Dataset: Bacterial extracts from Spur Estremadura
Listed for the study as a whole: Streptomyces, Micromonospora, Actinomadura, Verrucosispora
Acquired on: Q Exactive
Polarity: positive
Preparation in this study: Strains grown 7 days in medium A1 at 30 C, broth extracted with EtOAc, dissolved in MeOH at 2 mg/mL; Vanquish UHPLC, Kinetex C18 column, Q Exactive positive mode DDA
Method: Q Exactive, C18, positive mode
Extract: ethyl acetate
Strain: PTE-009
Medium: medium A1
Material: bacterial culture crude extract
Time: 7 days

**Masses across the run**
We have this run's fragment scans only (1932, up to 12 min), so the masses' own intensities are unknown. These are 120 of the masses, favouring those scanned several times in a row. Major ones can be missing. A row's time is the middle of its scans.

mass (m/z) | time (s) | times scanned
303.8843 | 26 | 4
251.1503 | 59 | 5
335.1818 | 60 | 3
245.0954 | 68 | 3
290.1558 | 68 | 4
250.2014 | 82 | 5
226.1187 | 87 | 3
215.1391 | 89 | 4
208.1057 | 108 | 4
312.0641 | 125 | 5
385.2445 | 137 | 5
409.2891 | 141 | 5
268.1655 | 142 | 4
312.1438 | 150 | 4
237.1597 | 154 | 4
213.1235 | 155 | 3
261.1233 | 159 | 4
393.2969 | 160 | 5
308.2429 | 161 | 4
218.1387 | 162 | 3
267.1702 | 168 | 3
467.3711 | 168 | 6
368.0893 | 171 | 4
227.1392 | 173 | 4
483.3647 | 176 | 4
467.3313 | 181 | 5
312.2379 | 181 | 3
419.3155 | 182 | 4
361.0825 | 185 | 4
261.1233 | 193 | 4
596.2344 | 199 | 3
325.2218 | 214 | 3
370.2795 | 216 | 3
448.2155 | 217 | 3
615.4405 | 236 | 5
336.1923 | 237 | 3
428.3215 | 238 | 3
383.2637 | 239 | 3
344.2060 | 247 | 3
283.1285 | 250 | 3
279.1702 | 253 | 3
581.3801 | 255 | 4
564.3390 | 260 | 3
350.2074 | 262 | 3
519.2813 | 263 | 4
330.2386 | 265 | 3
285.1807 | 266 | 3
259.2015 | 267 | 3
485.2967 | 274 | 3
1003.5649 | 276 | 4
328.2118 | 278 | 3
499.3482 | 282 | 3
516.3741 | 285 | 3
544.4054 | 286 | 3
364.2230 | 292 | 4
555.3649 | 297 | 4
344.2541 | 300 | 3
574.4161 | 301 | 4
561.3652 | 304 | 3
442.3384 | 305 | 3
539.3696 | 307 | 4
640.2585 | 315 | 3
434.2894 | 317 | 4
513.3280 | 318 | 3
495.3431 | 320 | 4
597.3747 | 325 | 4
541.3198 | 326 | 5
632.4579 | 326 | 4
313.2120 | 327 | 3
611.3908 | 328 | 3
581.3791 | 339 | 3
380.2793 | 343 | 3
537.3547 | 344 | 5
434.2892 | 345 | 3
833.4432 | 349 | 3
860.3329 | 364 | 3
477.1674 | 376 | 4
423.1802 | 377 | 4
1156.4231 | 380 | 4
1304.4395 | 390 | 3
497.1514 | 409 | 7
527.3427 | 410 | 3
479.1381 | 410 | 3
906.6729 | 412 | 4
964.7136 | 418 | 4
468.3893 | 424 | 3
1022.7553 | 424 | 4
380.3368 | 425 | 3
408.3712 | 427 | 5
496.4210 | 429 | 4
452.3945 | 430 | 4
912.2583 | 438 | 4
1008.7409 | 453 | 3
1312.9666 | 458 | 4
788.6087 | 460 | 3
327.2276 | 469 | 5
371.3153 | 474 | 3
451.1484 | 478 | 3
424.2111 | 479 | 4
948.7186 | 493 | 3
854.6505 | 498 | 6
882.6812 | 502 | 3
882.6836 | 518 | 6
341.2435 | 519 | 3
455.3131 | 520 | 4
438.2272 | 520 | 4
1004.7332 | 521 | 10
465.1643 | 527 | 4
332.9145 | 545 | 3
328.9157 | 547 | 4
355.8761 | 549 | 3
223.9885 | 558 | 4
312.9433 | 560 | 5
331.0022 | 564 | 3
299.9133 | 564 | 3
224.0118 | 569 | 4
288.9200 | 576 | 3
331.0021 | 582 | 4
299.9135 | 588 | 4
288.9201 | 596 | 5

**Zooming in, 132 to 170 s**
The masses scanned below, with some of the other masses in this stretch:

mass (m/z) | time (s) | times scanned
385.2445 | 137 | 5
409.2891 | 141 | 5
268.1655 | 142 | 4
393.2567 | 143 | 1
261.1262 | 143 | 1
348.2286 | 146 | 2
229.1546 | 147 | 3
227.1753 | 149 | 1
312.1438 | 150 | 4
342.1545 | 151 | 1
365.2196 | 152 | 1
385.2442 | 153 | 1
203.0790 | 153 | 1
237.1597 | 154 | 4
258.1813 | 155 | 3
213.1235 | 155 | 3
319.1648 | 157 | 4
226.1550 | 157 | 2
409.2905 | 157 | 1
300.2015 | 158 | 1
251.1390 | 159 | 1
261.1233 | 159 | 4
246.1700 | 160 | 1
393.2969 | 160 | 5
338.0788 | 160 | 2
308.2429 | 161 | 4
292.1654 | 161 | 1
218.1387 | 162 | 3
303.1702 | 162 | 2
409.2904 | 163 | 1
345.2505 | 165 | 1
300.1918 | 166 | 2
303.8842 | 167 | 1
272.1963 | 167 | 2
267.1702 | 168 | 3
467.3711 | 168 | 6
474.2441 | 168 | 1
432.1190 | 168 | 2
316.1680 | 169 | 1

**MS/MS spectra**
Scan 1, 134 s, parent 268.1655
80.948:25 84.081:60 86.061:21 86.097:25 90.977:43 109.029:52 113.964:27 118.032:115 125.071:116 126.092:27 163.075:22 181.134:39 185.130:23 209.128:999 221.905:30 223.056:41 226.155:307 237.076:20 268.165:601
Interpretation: Ion C13H22N3O3+, likely [M+H]+ of C13H21N3O3; structure open.
Peak assignments: 84.081 = C5H10N+; 109.029 = C6H5O2+; 125.071 = C6H9N2O+; 209.128 = C11H17N2O2+ (C2H5NO lost); 226.155 = C11H20N3O2+ (C2H2O lost); 268.165 = C13H22N3O3+ precursor
Chance of each structure for C13H21N3O3 [M+H]+: CC(=O)NCCCCC1NC(=O)C2CCCN2C1=O (in silico) (21%); none of these (79%)

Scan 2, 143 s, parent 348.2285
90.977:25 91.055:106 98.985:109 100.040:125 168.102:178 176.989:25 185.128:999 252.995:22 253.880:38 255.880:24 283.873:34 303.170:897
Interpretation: Mass differences fit C2H7N to 303.170. Candidate ion formulas, none certain: C19H30N3O3+ 0.31.

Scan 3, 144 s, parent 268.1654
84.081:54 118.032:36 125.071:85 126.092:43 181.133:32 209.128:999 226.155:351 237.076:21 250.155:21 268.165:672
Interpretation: Ion C13H22N3O3+, likely [M+H]+ of C13H21N3O3; structure open. Likely class: Carboxylic acids and derivatives.
Peak assignments: 84.081 = C5H10N+; 125.071 = C6H9N2O+; 126.092 = C7H12NO+; 209.128 = C11H17N2O2+ (C2H5NO lost); 226.155 = C11H20N3O2+ (C2H2O lost); 268.165 = C13H22N3O3+ precursor
Chance of each structure for C13H21N3O3 [M+H]+: CC(=O)NCCCCC1NC(=O)C2CCCN2C1=O (in silico) (21%); none of these (79%)

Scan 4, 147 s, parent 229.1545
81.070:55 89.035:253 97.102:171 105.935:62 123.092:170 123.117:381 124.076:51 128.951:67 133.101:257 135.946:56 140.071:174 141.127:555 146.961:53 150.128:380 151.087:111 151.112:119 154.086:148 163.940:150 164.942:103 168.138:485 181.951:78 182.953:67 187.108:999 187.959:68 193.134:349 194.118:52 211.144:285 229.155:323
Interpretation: Ion C11H21N2O3+, likely [M+H]+ of C11H20N2O3; structure open.
Peak assignments: 81.070 = C6H9+; 89.035 = C2H5N2O2+; 97.102 = C7H13+; 123.092 = C7H11N2+; 123.117 = C9H15+; 124.076 = C7H10NO+; 133.101 = C10H13+; 140.071 = C7H10NO2+ (C4H11NO lost); 141.127 = C9H17O+ (C2H4N2O2 lost); 150.128 = C10H16N+ (CH5NO3 lost); 151.087 = C8H11N2O+; 151.112 = C10H15O+ (CH6N2O2 lost); 154.086 = C8H12NO2+ (C3H9NO lost); 168.138 = C10H18NO+ (CH3NO2 lost); 187.108 = C8H15N2O3+ (C3H6 lost); 193.134 = C11H17N2O+ (2 H2O lost); 194.118 = C11H16NO2+ (H2O + NH3 lost); 211.144 = C11H19N2O2+ (H2O lost); 229.155 = C11H21N2O3+ precursor

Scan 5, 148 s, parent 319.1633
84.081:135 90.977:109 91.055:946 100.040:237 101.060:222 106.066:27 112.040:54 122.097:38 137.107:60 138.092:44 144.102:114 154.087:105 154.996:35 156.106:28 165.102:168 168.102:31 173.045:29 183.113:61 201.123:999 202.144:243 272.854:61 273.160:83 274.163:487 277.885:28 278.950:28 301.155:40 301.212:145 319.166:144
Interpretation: Ion C17H23N2O4+, likely [M+H]+ of C17H22N2O4; structure open.
Peak assignments: 84.081 = C5H10N+; 91.055 = C7H7+; 100.040 = C4H6NO2+; 101.060 = C5H9O2+; 112.040 = C5H6NO2+; 137.107 = C8H13N2+; 138.092 = C8H12NO+; 144.102 = C7H14NO2+; 154.087 = C8H12NO2+; 165.102 = C9H13N2O+; 183.113 = C9H15N2O2+; 201.123 = C9H17N2O3+; 273.160 = C16H21N2O2+ (CH2O2 lost); 301.155 = C17H21N2O3+ (H2O lost); 319.166 = C17H23N2O4+ precursor
Chance of each structure for C17H22N2O4 [M+H]+: Terragine B, O=C(Cc1ccccc1)N(O)CCCCCN1C(=O)CCC1=O (41%); none of these (59%)

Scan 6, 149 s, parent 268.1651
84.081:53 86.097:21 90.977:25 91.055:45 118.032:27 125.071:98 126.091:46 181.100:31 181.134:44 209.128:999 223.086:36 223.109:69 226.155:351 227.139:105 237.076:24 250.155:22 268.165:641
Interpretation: Ion C13H22N3O3+, likely [M+H]+ of C13H21N3O3; structure open. Likely class: Carboxylic acids and derivatives.
Peak assignments: 84.081 = C5H10N+; 91.055 = C7H7+; 125.071 = C6H9N2O+; 126.091 = C7H12NO+; 181.134 = C10H17N2O+ (C3H5NO2 lost); 209.128 = C11H17N2O2+ (C2H5NO lost); 223.109 = C11H15N2O3+ (C2H7N lost); 226.155 = C11H20N3O2+ (C2H2O lost); 227.139 = C11H19N2O3+ (C2H3N lost); 268.165 = C13H22N3O3+ precursor
Chance of each structure for C13H21N3O3 [M+H]+: CC(=O)NCCCCC1NC(=O)C2CCCN2C1=O (in silico) (21%); none of these (79%)

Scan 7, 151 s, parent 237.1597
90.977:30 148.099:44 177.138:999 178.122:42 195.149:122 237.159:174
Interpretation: Ion C13H21N2O2+, likely [M+H]+ of C13H20N2O2; structure open.
Peak assignments: 177.138 = C11H17N2+ (C2H4O2 lost); 178.122 = C11H16NO+ (C2H5NO lost); 195.149 = C11H19N2O+ (C2H2O lost); 237.159 = C13H21N2O2+ precursor

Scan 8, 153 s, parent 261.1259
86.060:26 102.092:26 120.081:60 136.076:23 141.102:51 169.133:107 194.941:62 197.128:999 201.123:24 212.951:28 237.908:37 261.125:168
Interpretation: Ion C11H21N2O3S+, likely [M+H]+ of C11H20N2O3S; structure open. Likely class: Carboxylic acids and derivatives.
Peak assignments: 120.081 = C8H10N+; 141.102 = C7H13N2O+; 169.133 = C9H17N2O+ (C2H4O2S lost); 197.128 = C10H17N2O2+ (CH4OS lost); 261.125 = C11H21N2O3S+ precursor

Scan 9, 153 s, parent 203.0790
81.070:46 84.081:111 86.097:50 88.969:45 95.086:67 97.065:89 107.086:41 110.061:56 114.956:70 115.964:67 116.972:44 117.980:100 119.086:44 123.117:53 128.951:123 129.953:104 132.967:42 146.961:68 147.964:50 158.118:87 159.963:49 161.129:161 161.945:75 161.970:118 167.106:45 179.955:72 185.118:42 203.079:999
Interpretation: Fragments with one fitting formula: 84.081 C5H10N+. Often a marker: 84.081 (lysine or pipecolate immonium); isomers are possible.

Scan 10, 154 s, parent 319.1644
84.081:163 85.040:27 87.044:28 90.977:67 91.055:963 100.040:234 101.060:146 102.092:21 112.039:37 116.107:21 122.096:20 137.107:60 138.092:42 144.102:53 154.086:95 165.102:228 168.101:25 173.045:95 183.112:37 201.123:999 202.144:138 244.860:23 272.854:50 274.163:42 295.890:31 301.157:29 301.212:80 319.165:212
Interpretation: Ion C17H23N2O4+, likely [M+H]+ of C17H22N2O4; structure open.
Peak assignments: 84.081 = C5H10N+; 91.055 = C7H7+; 100.040 = C4H6NO2+; 101.060 = C5H9O2+; 137.107 = C8H13N2+; 138.092 = C8H12NO+; 144.102 = C7H14NO2+; 154.086 = C8H12NO2+; 165.102 = C9H13N2O+; 201.123 = C9H17N2O3+; 319.165 = C17H23N2O4+ precursor
Chance of each structure for C17H22N2O4 [M+H]+: Terragine B, O=C(Cc1ccccc1)N(O)CCCCCN1C(=O)CCC1=O (43%); none of these (57%)

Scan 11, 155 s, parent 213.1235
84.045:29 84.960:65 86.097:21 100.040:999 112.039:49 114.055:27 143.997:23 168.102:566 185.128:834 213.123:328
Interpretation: The ion is C10H17N2O3+.
Peak assignments: 100.040 = C4H6NO2+; 112.039 = C5H6NO2+; 168.102 = C9H14NO2+ (CH3NO lost); 185.128 = C9H17N2O2+ (CO lost); 213.123 = C10H17N2O3+ precursor

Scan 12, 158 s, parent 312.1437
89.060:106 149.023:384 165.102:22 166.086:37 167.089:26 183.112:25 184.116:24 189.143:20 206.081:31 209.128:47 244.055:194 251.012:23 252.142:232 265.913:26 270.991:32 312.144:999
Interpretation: Ion formula probably C15H22NO6+. This scan alone may not settle the call.
Peak assignments: 89.060 = C4H9O2+; 149.023 = C8H5O3+; 166.086 = C9H12NO2+; 206.081 = C11H12NO3+; 312.144 = C15H22NO6+ precursor

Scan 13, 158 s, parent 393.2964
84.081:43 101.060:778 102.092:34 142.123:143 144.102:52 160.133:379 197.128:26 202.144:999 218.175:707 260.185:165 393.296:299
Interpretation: Candidate ion formulas, none certain: C19H41N2O6+ 0.24.

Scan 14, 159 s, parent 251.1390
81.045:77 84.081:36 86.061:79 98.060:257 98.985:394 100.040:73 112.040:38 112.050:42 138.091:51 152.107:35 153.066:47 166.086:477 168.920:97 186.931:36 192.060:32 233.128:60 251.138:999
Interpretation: Ion C11H20N2NaO3+, likely [M+Na]+ of C11H20N2O3; structure open. Another ion of the same compound would help confirm this.
Peak assignments: 81.045 = C4H5N2+; 84.081 = C5H10N+; 86.061 = C4H8NO+; 98.060 = C5H8NO+; 100.040 = C4H6NO2+; 112.040 = C5H6NO2+; 138.091 = C8H12NO+; 152.107 = C9H14NO+ (C2H6NNaO2 lost); 233.128 = C11H18N2NaO2+ (H2O lost); 251.138 = C11H20N2NaO3+ precursor

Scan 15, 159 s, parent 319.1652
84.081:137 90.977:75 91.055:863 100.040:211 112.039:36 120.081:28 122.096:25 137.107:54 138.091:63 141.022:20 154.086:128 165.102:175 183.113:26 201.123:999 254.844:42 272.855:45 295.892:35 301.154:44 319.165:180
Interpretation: Ion C17H23N2O4+, likely [M+H]+ of C17H22N2O4; structure open.
Peak assignments: 84.081 = C5H10N+; 91.055 = C7H7+; 100.040 = C4H6NO2+; 137.107 = C8H13N2+; 138.091 = C8H12NO+; 154.086 = C8H12NO2+; 165.102 = C9H13N2O+; 201.123 = C9H17N2O3+; 301.154 = C17H21N2O3+ (H2O lost); 319.165 = C17H23N2O4+ precursor
Chance of each structure for C17H22N2O4 [M+H]+: Terragine B, O=C(Cc1ccccc1)N(O)CCCCCN1C(=O)CCC1=O (43%); none of these (57%)

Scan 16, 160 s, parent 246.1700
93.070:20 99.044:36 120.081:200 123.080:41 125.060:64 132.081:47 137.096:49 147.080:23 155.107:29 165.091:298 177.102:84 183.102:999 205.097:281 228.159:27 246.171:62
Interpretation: The ion is C12H24NO4+.
Peak assignments: 123.080 = C8H11O+; 125.060 = C7H9O2+; 137.096 = C9H13O+; 165.091 = C10H13O2+; 183.102 = C10H15O3+; 246.171 = C12H24NO4+ precursor

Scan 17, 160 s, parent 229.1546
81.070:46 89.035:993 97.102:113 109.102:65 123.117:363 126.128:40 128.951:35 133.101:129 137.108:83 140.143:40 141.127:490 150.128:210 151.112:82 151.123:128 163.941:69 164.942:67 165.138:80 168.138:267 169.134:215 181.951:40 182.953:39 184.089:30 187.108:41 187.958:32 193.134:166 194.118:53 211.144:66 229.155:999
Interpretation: Ion C11H21N2O3+, likely [M+H]+ of C11H20N2O3; structure open.
Peak assignments: 81.070 = C6H9+; 89.035 = C2H5N2O2+; 97.102 = C7H13+; 109.102 = C8H13+; 123.117 = C9H15+; 133.101 = C10H13+; 137.108 = C8H13N2+ (C3H8O3 lost); 140.143 = C9H18N+ (C2H3NO3 lost); 141.127 = C9H17O+ (C2H4N2O2 lost); 150.128 = C10H16N+ (CH5NO3 lost); 151.112 = C10H15O+ (CH6N2O2 lost); 151.123 = C9H15N2+ (C2H6O3 lost); 165.138 = C10H17N2+ (CH2O2 + H2O lost); 168.138 = C10H18NO+ (CH3NO2 lost); 169.134 = C9H17N2O+ (C2H4O2 lost); 187.108 = C8H15N2O3+ (C3H6 lost); 193.134 = C11H17N2O+ (2 H2O lost); 194.118 = C11H16NO2+ (H2O + NH3 lost); 211.144 = C11H19N2O2+ (H2O lost); 229.155 = C11H21N2O3+ precursor

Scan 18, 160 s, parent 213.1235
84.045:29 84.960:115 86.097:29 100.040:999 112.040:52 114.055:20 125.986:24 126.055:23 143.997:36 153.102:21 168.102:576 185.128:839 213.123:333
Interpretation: Ion C10H17N2O3+, likely [M+H]+ of C10H16N2O3; structure open.
Peak assignments: 100.040 = C4H6NO2+; 112.040 = C5H6NO2+; 168.102 = C9H14NO2+ (CH3NO lost); 185.128 = C9H17N2O2+ (CO lost); 213.123 = C10H17N2O3+ precursor

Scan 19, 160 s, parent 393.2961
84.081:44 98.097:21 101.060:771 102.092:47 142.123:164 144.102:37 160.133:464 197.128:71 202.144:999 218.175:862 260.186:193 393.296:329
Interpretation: Candidate ion formulas, none certain: C19H41N2O6+ 0.24.

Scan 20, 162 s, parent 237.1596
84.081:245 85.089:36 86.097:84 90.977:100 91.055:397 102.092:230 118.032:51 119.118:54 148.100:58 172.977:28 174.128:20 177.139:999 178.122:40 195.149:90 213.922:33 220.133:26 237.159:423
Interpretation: Ion C13H21N2O2+, likely [M+H]+ of C13H20N2O2; structure open.
Peak assignments: 84.081 = C5H10N+; 86.097 = C5H12N+; 91.055 = C7H7+; 102.092 = C5H12NO+; 119.118 = C5H15N2O+; 177.139 = C11H17N2+ (C2H4O2 lost); 195.149 = C11H19N2O+ (C2H2O lost); 237.159 = C13H21N2O2+ precursor

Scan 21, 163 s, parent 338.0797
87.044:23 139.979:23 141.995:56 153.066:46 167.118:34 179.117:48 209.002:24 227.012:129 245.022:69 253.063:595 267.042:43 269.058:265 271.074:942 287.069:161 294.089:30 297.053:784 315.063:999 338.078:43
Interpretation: Probably not a sample metabolite as such: iron adduct ion, FeC13H20N3O4+. This scan alone may not settle the call.

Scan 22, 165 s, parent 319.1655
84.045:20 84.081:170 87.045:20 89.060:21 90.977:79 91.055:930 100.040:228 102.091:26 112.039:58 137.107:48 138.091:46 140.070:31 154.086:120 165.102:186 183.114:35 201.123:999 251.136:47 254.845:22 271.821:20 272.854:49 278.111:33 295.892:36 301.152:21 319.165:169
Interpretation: Ion C17H23N2O4+, likely [M+H]+ of C17H22N2O4; structure open.
Peak assignments: 84.081 = C5H10N+; 91.055 = C7H7+; 100.040 = C4H6NO2+; 112.039 = C5H6NO2+; 137.107 = C8H13N2+; 138.091 = C8H12NO+; 154.086 = C8H12NO2+; 165.102 = C9H13N2O+; 201.123 = C9H17N2O3+; 319.165 = C17H23N2O4+ precursor
Chance of each structure for C17H22N2O4 [M+H]+: Terragine B, O=C(Cc1ccccc1)N(O)CCCCCN1C(=O)CCC1=O (43%); none of these (57%)

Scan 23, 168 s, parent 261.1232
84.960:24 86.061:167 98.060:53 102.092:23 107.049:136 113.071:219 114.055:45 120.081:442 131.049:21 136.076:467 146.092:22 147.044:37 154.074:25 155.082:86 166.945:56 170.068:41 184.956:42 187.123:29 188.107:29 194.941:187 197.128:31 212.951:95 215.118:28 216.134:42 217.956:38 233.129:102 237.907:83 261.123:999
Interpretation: Tentatively cyclo(tyrosyl-prolyl), O=C1NC(Cc2ccc(O)cc2)C(=O)N2CCCC12 or a related isomer (C14H16N2O3, [M+H]+). Likely class: Carboxylic acids and derivatives.
Peak assignments: 86.061 = C4H8NO+; 98.060 = C5H8NO+; 102.092 = C5H12NO+; 107.049 = C7H7O+; 113.071 = C5H9N2O+; 114.055 = C5H8NO2+; 120.081 = C8H10N+; 131.049 = C9H7O+; 136.076 = C8H10NO+; 147.044 = C9H7O2+; 155.082 = C7H11N2O2+; 187.123 = C12H15N2+ (C2H2O3 lost); 188.107 = C12H14NO+ (C2H3NO2 lost); 215.118 = C13H15N2O+ (CH2O2 lost); 233.129 = C13H17N2O2+ (CO lost); 261.123 = C14H17N2O3+ precursor

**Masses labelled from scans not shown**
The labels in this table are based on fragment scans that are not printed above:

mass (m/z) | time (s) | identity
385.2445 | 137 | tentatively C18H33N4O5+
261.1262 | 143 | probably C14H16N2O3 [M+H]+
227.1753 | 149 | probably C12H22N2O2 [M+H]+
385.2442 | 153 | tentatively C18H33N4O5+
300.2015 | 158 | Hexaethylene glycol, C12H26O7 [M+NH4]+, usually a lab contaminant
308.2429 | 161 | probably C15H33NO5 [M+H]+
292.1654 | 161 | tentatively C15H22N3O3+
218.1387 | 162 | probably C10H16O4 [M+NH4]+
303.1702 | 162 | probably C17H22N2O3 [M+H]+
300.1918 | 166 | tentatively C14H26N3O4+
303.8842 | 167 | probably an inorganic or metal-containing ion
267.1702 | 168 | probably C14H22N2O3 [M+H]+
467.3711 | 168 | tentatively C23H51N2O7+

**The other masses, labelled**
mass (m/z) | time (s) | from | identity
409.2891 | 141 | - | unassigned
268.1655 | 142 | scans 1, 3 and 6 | probably C13H21N3O3 [M+H]+
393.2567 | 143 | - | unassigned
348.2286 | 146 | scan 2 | unassigned
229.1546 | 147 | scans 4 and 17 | probably C11H20N2O3 [M+H]+
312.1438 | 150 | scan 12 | tentatively C15H22NO6+
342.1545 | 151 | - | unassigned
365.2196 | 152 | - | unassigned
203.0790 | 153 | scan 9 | unassigned
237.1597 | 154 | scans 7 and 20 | probably C13H20N2O2 [M+H]+
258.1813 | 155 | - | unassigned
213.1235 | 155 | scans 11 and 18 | probably C10H16N2O3 [M+H]+
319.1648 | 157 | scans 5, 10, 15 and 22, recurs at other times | probably C17H22N2O4 [M+H]+ (perhaps background, or a peak's tail)
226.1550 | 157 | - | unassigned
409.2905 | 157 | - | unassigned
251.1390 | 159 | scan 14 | probably C11H20N2O3 [M+Na]+
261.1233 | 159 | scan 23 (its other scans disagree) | tentatively cyclo(tyrosyl-prolyl) or an isomer, C14H16N2O3 [M+H]+
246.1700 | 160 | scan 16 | C12H24NO4+
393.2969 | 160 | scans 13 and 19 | unassigned
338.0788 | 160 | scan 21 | probably an iron adduct ion
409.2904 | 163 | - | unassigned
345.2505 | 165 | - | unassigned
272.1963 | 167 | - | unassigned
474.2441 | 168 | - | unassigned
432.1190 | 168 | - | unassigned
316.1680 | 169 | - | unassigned